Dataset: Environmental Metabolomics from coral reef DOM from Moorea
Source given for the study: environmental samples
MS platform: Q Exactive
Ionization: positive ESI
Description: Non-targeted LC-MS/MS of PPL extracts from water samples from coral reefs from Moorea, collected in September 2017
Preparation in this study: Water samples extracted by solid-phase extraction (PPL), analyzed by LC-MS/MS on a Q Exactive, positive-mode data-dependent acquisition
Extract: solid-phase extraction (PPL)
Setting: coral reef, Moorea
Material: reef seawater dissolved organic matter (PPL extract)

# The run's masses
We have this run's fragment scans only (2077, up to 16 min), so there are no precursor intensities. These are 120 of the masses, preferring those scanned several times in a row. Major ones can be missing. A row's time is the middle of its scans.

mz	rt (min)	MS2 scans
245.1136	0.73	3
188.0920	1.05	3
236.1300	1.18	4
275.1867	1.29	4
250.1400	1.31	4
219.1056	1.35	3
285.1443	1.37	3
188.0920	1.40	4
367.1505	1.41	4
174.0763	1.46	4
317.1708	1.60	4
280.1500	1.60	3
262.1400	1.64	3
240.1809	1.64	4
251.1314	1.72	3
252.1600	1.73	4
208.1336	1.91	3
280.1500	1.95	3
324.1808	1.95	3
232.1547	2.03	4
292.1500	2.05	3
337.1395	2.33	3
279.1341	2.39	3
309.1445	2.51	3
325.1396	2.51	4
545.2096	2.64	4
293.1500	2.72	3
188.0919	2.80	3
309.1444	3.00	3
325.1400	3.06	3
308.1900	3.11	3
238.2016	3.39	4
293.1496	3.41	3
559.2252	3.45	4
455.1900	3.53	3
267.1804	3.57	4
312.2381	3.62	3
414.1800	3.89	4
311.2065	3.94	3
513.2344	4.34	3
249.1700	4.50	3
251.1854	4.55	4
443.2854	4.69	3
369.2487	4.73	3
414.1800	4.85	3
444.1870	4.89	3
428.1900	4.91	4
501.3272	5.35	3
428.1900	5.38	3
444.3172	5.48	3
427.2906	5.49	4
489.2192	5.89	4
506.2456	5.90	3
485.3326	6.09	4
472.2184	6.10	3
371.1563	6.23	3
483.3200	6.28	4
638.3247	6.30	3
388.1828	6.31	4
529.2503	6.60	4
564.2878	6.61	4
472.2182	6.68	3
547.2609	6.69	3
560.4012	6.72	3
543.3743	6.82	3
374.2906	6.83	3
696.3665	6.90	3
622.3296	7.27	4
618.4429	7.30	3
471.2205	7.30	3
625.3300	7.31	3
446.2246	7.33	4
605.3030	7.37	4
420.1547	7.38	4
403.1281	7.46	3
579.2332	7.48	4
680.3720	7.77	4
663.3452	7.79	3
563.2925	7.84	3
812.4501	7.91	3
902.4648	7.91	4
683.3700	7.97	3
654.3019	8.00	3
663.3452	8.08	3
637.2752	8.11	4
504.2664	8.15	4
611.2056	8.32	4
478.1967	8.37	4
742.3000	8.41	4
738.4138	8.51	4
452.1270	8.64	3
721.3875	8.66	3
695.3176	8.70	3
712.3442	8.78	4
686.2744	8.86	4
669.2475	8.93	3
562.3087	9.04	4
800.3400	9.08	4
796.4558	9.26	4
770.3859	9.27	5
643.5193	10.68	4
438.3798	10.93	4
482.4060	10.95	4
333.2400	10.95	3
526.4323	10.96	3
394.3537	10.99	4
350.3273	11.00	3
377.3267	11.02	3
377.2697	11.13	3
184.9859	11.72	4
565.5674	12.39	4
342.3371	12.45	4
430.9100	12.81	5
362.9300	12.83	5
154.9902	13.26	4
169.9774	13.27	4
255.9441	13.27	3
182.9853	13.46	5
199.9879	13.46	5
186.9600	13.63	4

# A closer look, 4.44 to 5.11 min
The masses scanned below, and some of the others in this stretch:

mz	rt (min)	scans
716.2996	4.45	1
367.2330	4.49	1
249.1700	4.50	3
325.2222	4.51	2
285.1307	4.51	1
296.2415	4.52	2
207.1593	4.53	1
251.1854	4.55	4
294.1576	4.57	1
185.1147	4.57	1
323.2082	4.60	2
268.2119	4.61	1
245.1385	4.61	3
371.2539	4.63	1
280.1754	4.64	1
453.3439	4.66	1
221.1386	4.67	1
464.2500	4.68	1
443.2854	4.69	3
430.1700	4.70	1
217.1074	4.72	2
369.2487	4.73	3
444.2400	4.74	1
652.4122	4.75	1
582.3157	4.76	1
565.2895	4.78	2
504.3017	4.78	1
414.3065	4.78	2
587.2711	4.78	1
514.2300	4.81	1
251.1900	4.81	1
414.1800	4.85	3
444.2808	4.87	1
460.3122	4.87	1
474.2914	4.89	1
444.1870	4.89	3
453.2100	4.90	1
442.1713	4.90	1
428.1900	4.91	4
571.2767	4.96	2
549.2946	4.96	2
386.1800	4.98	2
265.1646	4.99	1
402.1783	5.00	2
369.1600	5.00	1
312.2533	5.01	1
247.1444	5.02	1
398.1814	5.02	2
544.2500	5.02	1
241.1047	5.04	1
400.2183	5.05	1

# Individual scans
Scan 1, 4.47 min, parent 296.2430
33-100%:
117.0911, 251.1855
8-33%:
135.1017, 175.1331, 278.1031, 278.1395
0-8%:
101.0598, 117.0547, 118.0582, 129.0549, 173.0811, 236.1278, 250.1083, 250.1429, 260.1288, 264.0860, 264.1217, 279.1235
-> Neutral losses: C2H7N to 251.1855. Small ions: 135.1017 C6H15O3+.

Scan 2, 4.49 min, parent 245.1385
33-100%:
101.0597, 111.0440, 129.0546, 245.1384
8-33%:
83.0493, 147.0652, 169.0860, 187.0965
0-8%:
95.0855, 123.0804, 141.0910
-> The ion is C12H21O5+. Confidence 0.99.
Peak assignments: 83.0493 C5H7O+; 95.0855 C7H11+; 101.0597 C5H9O2+; 111.0440 C6H7O2+; 123.0804 C8H11O+; 129.0546 C6H9O3+; 141.0910 C8H13O2+; 147.0652 C6H11O4+; 169.0860 C9H13O3+; 187.0965 C9H15O4+; 245.1384 precursor

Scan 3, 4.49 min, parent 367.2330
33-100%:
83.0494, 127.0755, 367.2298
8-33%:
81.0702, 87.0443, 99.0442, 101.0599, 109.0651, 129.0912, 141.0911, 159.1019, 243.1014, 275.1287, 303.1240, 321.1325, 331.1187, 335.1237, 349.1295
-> Likely formula C17H34O8 ([M+H]+, ion C17H35O8+). Confidence 0.81.
Peak assignments: 81.0702 C6H9+; 83.0494 C5H7O+; 87.0443 C4H7O2+; 99.0442 C5H7O2+; 101.0599 C5H9O2+; 109.0651 C7H9O+; 127.0755 C7H11O2+; 129.0912 C7H13O2+; 141.0911 C8H13O2+; 159.1019 C8H15O3+; 367.2298 precursor

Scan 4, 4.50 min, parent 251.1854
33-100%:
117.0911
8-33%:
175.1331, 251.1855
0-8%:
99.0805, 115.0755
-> The ion is C12H27O5+. Confidence 1.00. Likely class: Organooxygen compounds.
Peak assignments: 99.0805 C6H11O+; 115.0755 C6H11O2+; 117.0911 C6H13O2+; 175.1331 C9H19O3+; 251.1855 precursor

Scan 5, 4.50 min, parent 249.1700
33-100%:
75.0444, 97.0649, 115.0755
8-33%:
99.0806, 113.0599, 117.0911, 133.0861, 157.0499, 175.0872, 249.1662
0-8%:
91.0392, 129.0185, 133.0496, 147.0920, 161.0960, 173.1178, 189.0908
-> Likely formula C12H24O5 ([M+H]+, ion C12H25O5+). Confidence 0.94.
Peak assignments: 75.0444 C3H7O2+; 91.0392 C3H7O3+; 97.0649 C6H9O+; 99.0806 C6H11O+; 113.0599 C6H9O2+; 115.0755 C6H11O2+; 117.0911 C6H13O2+; 133.0496 C5H9O4+; 133.0861 C6H13O3+; 161.0960 C11H13O+; 173.1178 C9H17O3+

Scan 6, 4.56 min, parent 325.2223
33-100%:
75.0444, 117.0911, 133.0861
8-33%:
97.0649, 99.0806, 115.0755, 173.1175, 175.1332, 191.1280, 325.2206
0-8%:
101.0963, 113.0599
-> Likely formula C15H32O7 ([M+H]+, ion C15H33O7+). Confidence 0.99. Likely class: Glycerolipids.
Peak assignments: 75.0444 C3H7O2+; 97.0649 C6H9O+; 99.0806 C6H11O+; 101.0963 C6H13O+; 113.0599 C6H9O2+; 115.0755 C6H11O2+; 117.0911 C6H13O2+; 133.0861 C6H13O3+; 173.1175 C9H17O3+; 175.1332 C9H19O3+; 191.1280 C9H19O4+; 325.2206 precursor
Structure candidates for C15H32O7 [M+H]+, most likely first: 0.06 CC(CO)OCC(C)OCC(C)OCC(C)OCC(O)CO (in silico); 0.06 CC(O)COC(C)COC(C)COC(C)COCC(O)CO (in silico); 0.88 other

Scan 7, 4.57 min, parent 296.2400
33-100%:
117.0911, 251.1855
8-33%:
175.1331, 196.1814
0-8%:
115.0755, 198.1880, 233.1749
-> No confident match or formula.

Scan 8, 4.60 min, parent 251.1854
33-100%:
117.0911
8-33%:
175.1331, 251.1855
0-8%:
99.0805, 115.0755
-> The ion is C12H27O5+. Confidence 1.00. Likely class: Organooxygen compounds.
Peak assignments: 99.0805 C6H11O+; 115.0755 C6H11O2+; 117.0911 C6H13O2+; 175.1331 C9H19O3+; 251.1855 precursor

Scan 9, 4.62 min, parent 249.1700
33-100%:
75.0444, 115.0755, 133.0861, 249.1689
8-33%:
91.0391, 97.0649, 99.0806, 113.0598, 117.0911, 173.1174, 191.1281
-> The ion is C12H25O5+. Confidence 1.00.
Peak assignments: 75.0444 C3H7O2+; 91.0391 C3H7O3+; 97.0649 C6H9O+; 99.0806 C6H11O+; 113.0598 C6H9O2+; 115.0755 C6H11O2+; 117.0911 C6H13O2+; 133.0861 C6H13O3+; 173.1174 C9H17O3+; 191.1281 C9H19O4+; 249.1689 precursor

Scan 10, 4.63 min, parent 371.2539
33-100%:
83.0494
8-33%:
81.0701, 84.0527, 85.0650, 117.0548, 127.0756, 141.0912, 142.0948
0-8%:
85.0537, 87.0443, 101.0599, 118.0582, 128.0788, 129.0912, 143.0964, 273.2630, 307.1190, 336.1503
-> Small ions: 141.0912 C8H13O2+, 129.0912 C7H13O2+, 127.0756 C7H11O2+, 117.0548 C5H9O3+, 101.0599 C5H9O2+, 87.0443 C4H7O2+, 85.0650 C5H9O+, 83.0494 C5H7O+, 81.0701 C6H9+.

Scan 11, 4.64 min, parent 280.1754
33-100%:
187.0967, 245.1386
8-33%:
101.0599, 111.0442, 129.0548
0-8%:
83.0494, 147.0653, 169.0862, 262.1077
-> Tentatively bis(2-hydroxypropyl) hexanedioate, CC(O)COC(=O)CCCCC(=O)OCC(C)O or a related isomer (C12H22O6, [M+NH4]+). Confidence 0.51. Likely class: Fatty Acyls.
Peak assignments: 83.0494 C5H7O+; 101.0599 C5H9O2+; 111.0442 C6H7O2+; 129.0548 C6H9O3+; 147.0653 C6H11O4+; 169.0862 C9H13O3+; 187.0967 C9H15O4+; 245.1386 C12H21O5+
Structure candidates for C12H22O6 [M+NH4]+, most likely first: 0.39 bis(2-hydroxypropyl) hexanedioate, CC(O)COC(=O)CCCCC(=O)OCC(C)O; 0.07 bis(1-hydroxypropan-2-yl) hexanedioate, CC(CO)OC(=O)CCCCC(=O)OC(C)CO; 0.04 bis(3-hydroxypropyl) hexanedioate, O=C(CCCCC(=O)OCCCO)OCCCO; 0.50 other

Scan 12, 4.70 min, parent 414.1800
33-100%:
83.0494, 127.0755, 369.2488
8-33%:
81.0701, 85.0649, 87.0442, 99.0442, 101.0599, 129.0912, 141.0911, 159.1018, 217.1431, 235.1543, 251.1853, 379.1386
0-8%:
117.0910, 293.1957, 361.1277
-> Likely metal adduct ion. This scan alone may not settle the call. Confidence 0.73.

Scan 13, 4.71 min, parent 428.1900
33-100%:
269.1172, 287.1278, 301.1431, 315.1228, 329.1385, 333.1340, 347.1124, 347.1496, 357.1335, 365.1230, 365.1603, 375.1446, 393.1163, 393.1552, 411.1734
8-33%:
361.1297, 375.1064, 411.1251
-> Likely formula C20H26O9 ([M+NH4]+, ion C20H30NO9+). Confidence 0.98.
Peak assignments: 269.1172 C17H17O3+; 287.1278 C17H19O4+; 301.1431 C18H21O4+; 315.1228 C18H19O5+; 329.1385 C19H21O5+; 333.1340 C18H21O6+; 347.1124 C18H19O7+; 347.1496 C19H23O6+; 357.1335 C20H21O6+; 361.1297 C19H21O7+; 365.1230 C18H21O8+; 365.1603 C19H25O7+; 375.1446 C20H23O7+; 393.1552 C20H25O8+

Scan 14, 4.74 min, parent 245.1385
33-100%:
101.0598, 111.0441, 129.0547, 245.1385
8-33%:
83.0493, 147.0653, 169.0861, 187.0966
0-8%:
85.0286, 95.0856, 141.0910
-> Elutes with scan 11, and together they fit one molecule, C12H22O6, as [M+NH4]+ there and [M+H-H2O]+ here. The ion is then C12H21O5+.
Peak assignments: 83.0493 C5H7O+; 85.0286 C4H5O2+; 95.0856 C7H11+; 101.0598 C5H9O2+; 111.0441 C6H7O2+; 129.0547 C6H9O3+; 141.0910 C8H13O2+; 147.0653 C6H11O4+; 169.0861 C9H13O3+; 187.0966 C9H15O4+; 245.1385 precursor

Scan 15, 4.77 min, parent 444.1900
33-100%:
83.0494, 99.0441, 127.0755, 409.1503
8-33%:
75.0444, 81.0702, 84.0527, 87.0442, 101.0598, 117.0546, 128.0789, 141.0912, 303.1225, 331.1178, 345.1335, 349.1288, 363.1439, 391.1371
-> Ranked ion formulas (unconfirmed): C19H31N3O7P+, score 0.69; C20H31ClN3O6+, score 0.13. The first would be C19H30N3O7P as [M+H]+. Under C19H31N3O7P+: fragments: 141.0912 C8H13O2+, 127.0755 C7H11O2+, 117.0546 C5H9O3+, 101.0598 C5H9O2+, 99.0441 C5H7O2+, 87.0442 C4H7O2+, 83.0494 C5H7O+, 81.0702 C6H9+, 75.0444 C3H7O2+.

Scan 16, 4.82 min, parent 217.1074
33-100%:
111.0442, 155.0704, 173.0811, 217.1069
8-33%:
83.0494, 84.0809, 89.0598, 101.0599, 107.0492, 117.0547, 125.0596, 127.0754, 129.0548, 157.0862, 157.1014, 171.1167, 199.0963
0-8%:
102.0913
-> Formula only (level 4): ion C10H17O5+; adduct uncertain.
Peak assignments: 83.0494 C5H7O+; 89.0598 C4H9O2+; 101.0599 C5H9O2+; 107.0492 C7H7O+; 111.0442 C6H7O2+; 117.0547 C5H9O3+; 125.0596 C7H9O2+; 127.0754 C7H11O2+; 129.0548 C6H9O3+; 155.0704 C8H11O3+; 157.0862 C8H13O3+; 173.0811 C8H13O4+; 199.0963 C10H15O4+; 217.1069 precursor

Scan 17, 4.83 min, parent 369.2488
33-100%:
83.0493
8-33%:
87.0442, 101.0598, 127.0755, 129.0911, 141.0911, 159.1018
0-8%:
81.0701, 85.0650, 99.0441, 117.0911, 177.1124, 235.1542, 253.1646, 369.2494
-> Likely formula C17H36O8 ([M+H]+, ion C17H37O8+). Confidence 0.82.
Peak assignments: 81.0701 C6H9+; 83.0493 C5H7O+; 85.0650 C5H9O+; 87.0442 C4H7O2+; 99.0441 C5H7O2+; 101.0598 C5H9O2+; 117.0911 C6H13O2+; 127.0755 C7H11O2+; 129.0911 C7H13O2+; 141.0911 C8H13O2+; 159.1018 C8H15O3+; 177.1124 C8H17O4+; 235.1542 C11H23O5+; 253.1646 C11H25O6+; 369.2494 precursor

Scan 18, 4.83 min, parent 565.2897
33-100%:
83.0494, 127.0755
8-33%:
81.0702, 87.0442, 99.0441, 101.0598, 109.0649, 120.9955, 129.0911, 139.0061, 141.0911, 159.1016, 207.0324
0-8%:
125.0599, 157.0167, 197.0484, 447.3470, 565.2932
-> Ranked ion formulas (unconfirmed): C23H49O13S+, score 0.14. Small ions: 159.1016 C8H15O3+, 141.0911 C8H13O2+, 129.0911 C7H13O2+, 127.0755 C7H11O2+, 125.0599 C7H9O2+, 109.0649 C7H9O+, 101.0598 C5H9O2+, 99.0441 C5H7O2+, 87.0442 C4H7O2+, 83.0494 C5H7O+, 81.0702 C6H9+.

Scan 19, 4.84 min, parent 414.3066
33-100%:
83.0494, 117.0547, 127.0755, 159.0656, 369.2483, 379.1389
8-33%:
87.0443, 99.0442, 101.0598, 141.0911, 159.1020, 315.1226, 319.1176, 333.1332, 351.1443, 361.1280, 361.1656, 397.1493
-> Best ion formula, uncertain: C19H44NO8+. The call may need more than this one scan. Confidence 0.56.
Peak assignments: 83.0494 C5H7O+; 87.0443 C4H7O2+; 99.0442 C5H7O2+; 101.0598 C5H9O2+; 117.0547 C5H9O3+; 127.0755 C7H11O2+; 141.0911 C8H13O2+; 159.0656 C7H11O4+; 159.1020 C8H15O3+; 369.2483 C17H37O8+

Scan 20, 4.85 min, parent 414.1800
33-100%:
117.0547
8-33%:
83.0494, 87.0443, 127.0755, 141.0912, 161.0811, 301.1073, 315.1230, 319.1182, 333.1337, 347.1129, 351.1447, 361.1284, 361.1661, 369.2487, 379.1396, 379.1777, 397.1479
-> Likely metal adduct ion. This scan alone may not settle the call. Confidence 0.73.

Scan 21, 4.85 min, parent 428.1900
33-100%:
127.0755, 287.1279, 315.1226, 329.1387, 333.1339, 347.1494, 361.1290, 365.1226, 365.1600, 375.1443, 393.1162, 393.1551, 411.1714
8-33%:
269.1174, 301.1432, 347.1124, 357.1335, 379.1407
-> Likely formula C20H26O9 ([M+NH4]+, ion C20H30NO9+). Confidence 0.96.
Peak assignments: 127.0755 C7H11O2+; 269.1174 C17H17O3+; 287.1279 C17H19O4+; 301.1432 C18H21O4+; 315.1226 C18H19O5+; 329.1387 C19H21O5+; 333.1339 C18H21O6+; 347.1124 C18H19O7+; 347.1494 C19H23O6+; 357.1335 C20H21O6+; 361.1290 C19H21O7+; 365.1226 C18H21O8+; 365.1600 C19H25O7+; 375.1443 C20H23O7+; 393.1551 C20H25O8+

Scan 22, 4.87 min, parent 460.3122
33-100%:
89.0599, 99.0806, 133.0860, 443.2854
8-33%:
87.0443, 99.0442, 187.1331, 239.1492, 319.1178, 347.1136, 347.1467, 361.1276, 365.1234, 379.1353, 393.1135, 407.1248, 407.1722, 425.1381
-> Likely formula C20H42O10 ([M+NH4]+, ion C20H46NO10+).

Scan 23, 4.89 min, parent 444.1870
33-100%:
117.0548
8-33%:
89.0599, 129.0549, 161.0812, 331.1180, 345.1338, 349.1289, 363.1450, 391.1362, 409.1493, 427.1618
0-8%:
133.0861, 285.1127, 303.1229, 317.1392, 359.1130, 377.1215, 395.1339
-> Likely formula C20H26O10 ([M+NH4]+, ion C20H30NO10+). Confidence 0.96.
Peak assignments: 89.0599 C4H9O2+; 117.0548 C5H9O3+; 129.0549 C6H9O3+; 133.0861 C6H13O3+; 161.0812 C7H13O4+; 285.1127 C17H17O4+; 303.1229 C17H19O5+; 317.1392 C18H21O5+; 331.1180 C18H19O6+; 345.1338 C19H21O6+; 349.1289 C18H21O7+; 359.1130 C19H19O7+; 363.1450 C19H23O7+; 395.1339 C19H23O9+; 409.1493 C20H25O9+

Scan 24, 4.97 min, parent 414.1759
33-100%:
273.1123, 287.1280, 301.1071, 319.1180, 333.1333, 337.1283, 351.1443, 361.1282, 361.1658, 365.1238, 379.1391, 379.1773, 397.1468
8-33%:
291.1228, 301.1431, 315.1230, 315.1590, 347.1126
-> Likely formula C19H24O9 ([M+NH4]+, ion C19H28NO9+). Confidence 0.98.
Peak assignments: 273.1123 C16H17O4+; 287.1280 C17H19O4+; 291.1228 C16H19O5+; 301.1071 C17H17O5+; 301.1431 C18H21O4+; 315.1230 C18H19O5+; 319.1180 C17H19O6+; 333.1333 C18H21O6+; 337.1283 C17H21O7+; 347.1126 C18H19O7+; 351.1443 C18H23O7+; 361.1282 C19H21O7+; 365.1238 C18H21O8+; 379.1391 C19H23O8+

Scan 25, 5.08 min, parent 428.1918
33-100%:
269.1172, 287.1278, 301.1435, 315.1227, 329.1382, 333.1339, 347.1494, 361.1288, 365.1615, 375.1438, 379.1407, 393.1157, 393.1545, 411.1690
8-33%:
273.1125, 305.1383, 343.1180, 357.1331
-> Likely formula C20H26O9 ([M+NH4]+, ion C20H30NO9+). Confidence 0.97.
Peak assignments: 269.1172 C17H17O3+; 287.1278 C17H19O4+; 301.1435 C18H21O4+; 305.1383 C17H21O5+; 315.1227 C18H19O5+; 329.1382 C19H21O5+; 333.1339 C18H21O6+; 343.1180 C19H19O6+; 347.1494 C19H23O6+; 357.1331 C20H21O6+; 361.1288 C19H21O7+; 375.1438 C20H23O7+; 393.1545 C20H25O8+

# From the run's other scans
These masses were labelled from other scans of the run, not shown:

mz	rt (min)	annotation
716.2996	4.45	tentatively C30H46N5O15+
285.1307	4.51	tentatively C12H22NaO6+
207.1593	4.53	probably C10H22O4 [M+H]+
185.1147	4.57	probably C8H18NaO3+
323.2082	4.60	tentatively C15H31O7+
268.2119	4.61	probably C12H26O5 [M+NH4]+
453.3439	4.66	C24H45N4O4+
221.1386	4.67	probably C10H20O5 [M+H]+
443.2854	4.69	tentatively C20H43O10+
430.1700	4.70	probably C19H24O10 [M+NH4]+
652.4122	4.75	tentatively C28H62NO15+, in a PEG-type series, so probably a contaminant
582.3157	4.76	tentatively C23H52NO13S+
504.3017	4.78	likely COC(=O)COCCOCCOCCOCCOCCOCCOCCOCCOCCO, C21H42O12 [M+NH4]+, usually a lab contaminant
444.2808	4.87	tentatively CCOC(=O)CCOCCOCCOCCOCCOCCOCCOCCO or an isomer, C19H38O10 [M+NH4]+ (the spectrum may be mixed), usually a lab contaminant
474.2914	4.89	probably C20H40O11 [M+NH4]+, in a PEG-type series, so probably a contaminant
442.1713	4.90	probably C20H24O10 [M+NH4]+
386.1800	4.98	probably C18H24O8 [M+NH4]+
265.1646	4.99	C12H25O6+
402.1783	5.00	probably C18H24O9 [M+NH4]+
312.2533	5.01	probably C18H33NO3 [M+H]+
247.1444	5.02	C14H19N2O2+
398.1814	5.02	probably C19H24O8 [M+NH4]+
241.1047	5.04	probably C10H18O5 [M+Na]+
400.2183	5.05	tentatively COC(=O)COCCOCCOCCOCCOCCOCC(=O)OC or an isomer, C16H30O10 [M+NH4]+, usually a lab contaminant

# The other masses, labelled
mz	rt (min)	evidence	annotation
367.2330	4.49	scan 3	probably C17H34O8 [M+H]+
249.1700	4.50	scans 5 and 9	probably C12H24O5 [M+H]+
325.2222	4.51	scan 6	probably C15H32O7 [M+H]+
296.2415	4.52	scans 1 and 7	unknown
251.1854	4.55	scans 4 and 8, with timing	probably [M+H]+ of the molecule that gives 268.2119 (C12H26O5)
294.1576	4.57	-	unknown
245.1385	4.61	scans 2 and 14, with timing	probably [M+H-H2O]+ of the molecule that gives 280.1754 (tentatively bis(2-hydroxypropyl) hexanedioate or an isomer), usually a lab contaminant
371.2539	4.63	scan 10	unknown
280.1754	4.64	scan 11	tentatively bis(2-hydroxypropyl) hexanedioate or an isomer, C12H22O6 [M+NH4]+, usually a lab contaminant
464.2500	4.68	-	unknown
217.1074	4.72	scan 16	C10H17O5+
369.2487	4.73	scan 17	probably C17H36O8 [M+H]+
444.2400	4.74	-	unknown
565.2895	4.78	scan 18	unknown
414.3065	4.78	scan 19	tentatively C19H44NO8+
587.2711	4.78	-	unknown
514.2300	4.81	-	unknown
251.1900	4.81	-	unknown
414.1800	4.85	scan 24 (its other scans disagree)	probably C19H24O9 [M+NH4]+
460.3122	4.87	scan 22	probably C20H42O10 [M+NH4]+, in a PEG-type series, so probably a contaminant
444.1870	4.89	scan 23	probably C20H26O10 [M+NH4]+
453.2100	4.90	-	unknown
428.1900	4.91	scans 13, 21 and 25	probably C20H26O9 [M+NH4]+
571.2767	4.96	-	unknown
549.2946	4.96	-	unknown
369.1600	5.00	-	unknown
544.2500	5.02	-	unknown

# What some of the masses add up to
- At 4.61 min, 2 masses probably come from one molecule, C12H26O5: 268.2119 [M+NH4]+ and 251.1854 [M+H]+.
- At 4.64 min, 2 masses probably come from one molecule, tentatively bis(2-hydroxypropyl) hexanedioate or an isomer (C12H22O6), usually a lab contaminant: 280.1754 [M+NH4]+ and 245.1385 [M+H-H2O]+.